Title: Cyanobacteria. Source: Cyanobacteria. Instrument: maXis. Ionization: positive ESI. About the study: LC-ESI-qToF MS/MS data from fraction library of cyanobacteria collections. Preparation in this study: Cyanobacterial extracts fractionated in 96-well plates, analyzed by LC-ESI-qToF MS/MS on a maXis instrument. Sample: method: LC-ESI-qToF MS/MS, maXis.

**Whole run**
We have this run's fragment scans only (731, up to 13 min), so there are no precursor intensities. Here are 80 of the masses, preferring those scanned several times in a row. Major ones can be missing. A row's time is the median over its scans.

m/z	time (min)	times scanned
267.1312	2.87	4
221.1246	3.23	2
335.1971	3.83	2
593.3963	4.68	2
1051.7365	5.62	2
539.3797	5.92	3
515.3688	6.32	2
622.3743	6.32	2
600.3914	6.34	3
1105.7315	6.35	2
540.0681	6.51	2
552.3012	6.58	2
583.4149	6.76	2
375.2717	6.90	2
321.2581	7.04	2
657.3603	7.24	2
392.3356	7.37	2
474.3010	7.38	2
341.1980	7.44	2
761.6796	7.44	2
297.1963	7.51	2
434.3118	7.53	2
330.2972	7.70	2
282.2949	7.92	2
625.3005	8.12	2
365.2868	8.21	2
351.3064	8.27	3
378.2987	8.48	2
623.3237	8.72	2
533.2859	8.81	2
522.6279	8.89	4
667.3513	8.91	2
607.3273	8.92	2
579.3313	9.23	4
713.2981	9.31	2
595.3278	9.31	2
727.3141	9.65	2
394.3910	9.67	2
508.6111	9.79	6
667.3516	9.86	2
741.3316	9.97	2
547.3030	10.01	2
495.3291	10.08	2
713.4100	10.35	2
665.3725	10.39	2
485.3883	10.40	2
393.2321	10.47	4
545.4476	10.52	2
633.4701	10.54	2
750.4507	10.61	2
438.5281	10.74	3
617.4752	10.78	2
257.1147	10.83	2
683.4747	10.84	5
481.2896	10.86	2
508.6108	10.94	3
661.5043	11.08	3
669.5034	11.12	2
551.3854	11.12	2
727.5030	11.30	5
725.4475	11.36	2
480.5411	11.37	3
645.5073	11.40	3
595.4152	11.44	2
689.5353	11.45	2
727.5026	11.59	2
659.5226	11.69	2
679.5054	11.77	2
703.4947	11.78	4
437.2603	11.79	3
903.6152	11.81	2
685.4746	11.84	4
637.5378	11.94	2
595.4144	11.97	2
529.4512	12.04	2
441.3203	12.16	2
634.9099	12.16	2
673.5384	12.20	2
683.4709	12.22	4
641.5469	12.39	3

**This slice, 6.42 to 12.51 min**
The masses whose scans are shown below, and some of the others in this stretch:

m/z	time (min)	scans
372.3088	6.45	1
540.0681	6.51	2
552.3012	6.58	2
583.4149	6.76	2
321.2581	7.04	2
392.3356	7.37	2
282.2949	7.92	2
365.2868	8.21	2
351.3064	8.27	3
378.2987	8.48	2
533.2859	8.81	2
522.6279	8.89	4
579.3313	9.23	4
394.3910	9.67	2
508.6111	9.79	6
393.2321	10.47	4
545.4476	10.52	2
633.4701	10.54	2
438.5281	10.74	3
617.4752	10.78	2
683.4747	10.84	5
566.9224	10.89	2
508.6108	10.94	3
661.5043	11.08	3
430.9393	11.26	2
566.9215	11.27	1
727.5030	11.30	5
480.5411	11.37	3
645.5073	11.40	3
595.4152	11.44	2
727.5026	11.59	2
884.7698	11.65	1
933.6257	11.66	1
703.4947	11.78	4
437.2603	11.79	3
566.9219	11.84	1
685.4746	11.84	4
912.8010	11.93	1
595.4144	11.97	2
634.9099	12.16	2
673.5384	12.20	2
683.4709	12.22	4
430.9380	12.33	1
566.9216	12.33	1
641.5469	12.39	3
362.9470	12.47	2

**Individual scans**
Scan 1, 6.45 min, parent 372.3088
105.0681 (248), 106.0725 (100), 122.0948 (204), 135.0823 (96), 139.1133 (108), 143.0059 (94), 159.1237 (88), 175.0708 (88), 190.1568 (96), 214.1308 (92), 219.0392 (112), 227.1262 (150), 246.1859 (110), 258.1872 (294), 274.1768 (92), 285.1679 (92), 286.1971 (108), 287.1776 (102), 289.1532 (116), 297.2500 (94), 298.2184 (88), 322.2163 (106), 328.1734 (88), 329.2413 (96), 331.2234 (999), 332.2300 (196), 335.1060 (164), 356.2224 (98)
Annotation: Ion formula probably C21H42NO4+. A better scan would help confirm this. Some main peaks are unassigned, so the spectrum may be mixed.

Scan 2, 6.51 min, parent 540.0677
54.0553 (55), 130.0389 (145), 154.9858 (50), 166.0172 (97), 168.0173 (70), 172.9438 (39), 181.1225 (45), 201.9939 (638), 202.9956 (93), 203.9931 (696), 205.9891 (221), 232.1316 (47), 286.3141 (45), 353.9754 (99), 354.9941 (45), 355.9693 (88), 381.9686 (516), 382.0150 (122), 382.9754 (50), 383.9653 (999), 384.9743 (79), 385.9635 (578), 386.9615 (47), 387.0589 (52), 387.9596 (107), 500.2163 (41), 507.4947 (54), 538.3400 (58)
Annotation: Likely inorganic or metal-containing ion. Confidence 0.80.

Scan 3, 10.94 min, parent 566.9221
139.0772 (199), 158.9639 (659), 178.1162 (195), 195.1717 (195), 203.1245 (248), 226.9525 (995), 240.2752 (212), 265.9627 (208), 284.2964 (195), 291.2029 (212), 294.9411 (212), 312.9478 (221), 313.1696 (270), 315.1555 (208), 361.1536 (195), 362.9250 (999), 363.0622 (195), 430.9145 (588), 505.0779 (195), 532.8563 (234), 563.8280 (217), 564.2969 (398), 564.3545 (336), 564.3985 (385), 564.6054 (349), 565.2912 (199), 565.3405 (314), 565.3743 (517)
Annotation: Likely inorganic or metal-containing ion. A better scan would help confirm this. Confidence 0.76.

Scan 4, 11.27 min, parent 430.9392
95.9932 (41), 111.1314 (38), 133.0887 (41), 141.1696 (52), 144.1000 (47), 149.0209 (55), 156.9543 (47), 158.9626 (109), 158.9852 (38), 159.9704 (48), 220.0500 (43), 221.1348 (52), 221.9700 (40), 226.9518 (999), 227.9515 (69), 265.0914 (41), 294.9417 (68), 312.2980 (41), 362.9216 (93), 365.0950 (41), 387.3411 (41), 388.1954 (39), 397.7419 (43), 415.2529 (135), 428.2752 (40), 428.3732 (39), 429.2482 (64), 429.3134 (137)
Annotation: Likely inorganic or metal-containing ion. A better scan would help confirm this. Confidence 0.72.

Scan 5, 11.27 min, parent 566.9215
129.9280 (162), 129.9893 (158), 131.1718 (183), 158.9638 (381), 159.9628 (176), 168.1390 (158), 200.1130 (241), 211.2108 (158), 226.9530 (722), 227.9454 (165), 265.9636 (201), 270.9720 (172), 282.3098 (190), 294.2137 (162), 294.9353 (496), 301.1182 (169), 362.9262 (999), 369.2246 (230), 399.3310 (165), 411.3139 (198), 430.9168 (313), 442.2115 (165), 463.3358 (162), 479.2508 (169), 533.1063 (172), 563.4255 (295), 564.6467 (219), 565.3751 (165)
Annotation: Likely inorganic or metal-containing ion. A better scan would help confirm this. Confidence 0.73.

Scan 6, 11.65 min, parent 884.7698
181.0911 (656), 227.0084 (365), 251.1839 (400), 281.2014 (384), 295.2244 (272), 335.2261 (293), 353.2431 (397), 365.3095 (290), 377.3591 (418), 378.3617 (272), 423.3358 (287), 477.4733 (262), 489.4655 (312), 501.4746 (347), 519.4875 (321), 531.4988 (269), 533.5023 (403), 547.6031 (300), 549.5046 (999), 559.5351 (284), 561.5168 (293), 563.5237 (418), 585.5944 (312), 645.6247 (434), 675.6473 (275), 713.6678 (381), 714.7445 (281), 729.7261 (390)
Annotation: Ion formula probably C56H102NO6+. Confidence 0.84.
Fragment ions: 729.7261: C53H93+; 714.7445: C49H96NO+; 713.6678: C44H89O6+; 675.6473: C48H83O+; 645.6247: C43H81O3+; 585.5944: C41H77O+; 563.5237: C40H67O+; 559.5351: C34H71O5+; 549.5046: C39H65O+; 533.5023: C39H65+; 531.4988: C32H67O5+; 519.4875: C38H63+; 489.4655: C33H61O2+; 353.2431: C24H33O2+; 295.2244: C18H31O3+; 251.1839: C12H27O5+

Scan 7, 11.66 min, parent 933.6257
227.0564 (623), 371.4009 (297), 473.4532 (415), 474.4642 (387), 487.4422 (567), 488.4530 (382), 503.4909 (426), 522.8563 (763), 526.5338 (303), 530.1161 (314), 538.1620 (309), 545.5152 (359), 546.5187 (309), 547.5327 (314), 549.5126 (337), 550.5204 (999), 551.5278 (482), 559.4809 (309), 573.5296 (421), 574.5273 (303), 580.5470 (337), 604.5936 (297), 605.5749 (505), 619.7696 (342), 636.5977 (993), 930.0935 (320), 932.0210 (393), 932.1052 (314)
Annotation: Ion formula probably C48H94KO14+. Another ion of the same compound would help confirm this.

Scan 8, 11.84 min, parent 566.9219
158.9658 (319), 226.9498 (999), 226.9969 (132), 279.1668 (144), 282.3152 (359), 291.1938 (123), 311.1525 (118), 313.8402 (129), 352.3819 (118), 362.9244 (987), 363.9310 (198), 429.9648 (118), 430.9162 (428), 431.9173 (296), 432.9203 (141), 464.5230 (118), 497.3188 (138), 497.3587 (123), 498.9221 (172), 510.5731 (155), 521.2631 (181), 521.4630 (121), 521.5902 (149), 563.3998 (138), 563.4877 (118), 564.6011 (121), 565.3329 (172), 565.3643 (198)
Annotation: Likely inorganic or metal-containing ion. A better scan would help confirm this. Confidence 0.69.

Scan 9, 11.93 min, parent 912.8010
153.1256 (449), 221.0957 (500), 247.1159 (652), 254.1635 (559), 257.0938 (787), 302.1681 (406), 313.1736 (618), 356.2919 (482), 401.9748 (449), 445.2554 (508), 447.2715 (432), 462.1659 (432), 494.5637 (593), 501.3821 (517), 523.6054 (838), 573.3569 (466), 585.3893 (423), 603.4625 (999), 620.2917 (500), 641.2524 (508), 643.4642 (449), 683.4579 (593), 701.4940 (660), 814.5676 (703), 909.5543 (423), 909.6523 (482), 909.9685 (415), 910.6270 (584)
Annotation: Ion formula probably C58H106NO6+.

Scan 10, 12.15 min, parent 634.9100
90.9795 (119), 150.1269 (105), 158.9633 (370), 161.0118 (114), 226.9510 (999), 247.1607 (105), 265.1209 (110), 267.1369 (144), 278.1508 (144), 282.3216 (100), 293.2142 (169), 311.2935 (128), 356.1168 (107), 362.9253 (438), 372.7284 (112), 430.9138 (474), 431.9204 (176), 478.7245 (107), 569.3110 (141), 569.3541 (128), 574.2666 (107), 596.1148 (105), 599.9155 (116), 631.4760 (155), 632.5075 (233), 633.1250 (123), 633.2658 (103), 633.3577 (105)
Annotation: Likely inorganic or metal-containing ion. A better scan would help confirm this. Confidence 0.70.

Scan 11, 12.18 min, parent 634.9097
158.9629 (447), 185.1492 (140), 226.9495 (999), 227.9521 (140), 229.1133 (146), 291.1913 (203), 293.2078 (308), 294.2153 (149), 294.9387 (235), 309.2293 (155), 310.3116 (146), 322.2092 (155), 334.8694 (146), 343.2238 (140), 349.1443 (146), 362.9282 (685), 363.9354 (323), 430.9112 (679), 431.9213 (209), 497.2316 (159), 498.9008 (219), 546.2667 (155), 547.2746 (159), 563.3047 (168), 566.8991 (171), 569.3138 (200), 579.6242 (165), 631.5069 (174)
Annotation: Likely inorganic or metal-containing ion. A better scan would help confirm this. Confidence 0.73.

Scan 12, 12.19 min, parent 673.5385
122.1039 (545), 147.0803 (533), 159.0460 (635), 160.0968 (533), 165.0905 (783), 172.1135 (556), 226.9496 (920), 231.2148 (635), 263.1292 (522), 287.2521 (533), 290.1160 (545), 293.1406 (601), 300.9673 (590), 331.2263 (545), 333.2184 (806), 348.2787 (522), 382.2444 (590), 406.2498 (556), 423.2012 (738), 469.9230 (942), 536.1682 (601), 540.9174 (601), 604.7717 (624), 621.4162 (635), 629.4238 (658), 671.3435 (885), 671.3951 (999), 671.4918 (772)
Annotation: Ion formula probably C42H73O6+.

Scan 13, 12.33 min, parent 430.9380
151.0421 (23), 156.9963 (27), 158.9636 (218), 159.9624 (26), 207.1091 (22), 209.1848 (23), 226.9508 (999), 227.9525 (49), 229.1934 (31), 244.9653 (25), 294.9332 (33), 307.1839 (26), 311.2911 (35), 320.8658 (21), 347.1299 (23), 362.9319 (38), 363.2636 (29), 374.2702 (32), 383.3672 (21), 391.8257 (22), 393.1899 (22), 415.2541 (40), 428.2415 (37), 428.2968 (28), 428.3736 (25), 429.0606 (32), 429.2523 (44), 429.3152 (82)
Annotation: Likely inorganic or metal-containing ion. Confidence 0.80.

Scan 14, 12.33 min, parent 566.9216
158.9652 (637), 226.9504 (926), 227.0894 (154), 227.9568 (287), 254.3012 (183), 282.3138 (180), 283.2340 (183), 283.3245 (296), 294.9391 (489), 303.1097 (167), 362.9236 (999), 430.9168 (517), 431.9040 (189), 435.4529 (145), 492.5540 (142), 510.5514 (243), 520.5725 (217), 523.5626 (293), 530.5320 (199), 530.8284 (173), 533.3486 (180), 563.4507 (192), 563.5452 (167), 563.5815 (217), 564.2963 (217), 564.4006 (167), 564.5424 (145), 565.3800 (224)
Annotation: Likely inorganic or metal-containing ion. A better scan would help confirm this. Confidence 0.62.

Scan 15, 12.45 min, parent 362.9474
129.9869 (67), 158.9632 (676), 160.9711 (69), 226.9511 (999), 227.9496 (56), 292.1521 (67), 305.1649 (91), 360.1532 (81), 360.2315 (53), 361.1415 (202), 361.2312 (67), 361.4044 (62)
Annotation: Likely inorganic or metal-containing ion. Confidence 0.80.

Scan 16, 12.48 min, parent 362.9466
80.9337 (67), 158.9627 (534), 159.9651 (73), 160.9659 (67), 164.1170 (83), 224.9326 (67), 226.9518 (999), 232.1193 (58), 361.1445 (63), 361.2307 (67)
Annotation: Likely inorganic or metal-containing ion. Confidence 0.80.

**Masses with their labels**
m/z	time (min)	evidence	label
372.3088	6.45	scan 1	tentatively C21H42NO4+ (the spectrum may be mixed)
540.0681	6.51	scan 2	probably an inorganic or metal-containing ion
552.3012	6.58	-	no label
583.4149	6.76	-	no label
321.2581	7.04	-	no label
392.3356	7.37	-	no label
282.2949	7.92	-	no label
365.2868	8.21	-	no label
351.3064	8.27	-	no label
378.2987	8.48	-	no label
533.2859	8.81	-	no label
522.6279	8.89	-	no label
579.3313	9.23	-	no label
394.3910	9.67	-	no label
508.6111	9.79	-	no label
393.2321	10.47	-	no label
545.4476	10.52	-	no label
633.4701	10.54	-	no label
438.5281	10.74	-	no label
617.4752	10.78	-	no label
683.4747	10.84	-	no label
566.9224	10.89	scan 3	probably an inorganic or metal-containing ion
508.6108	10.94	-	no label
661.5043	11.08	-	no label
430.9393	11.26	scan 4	probably an inorganic or metal-containing ion
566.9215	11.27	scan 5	probably an inorganic or metal-containing ion
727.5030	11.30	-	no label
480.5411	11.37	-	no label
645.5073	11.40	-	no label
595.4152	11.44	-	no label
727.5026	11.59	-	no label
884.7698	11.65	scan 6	tentatively C56H102NO6+
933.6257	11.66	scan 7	tentatively C48H94KO14+
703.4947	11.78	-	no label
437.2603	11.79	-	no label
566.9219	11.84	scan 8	probably an inorganic or metal-containing ion
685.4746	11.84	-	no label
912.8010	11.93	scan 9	tentatively C58H106NO6+
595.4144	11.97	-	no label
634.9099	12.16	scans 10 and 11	probably an inorganic or metal-containing ion
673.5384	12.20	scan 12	tentatively C42H73O6+
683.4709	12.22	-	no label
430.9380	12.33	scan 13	probably an inorganic or metal-containing ion
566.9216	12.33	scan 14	probably an inorganic or metal-containing ion
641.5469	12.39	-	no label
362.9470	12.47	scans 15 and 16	probably an inorganic or metal-containing ion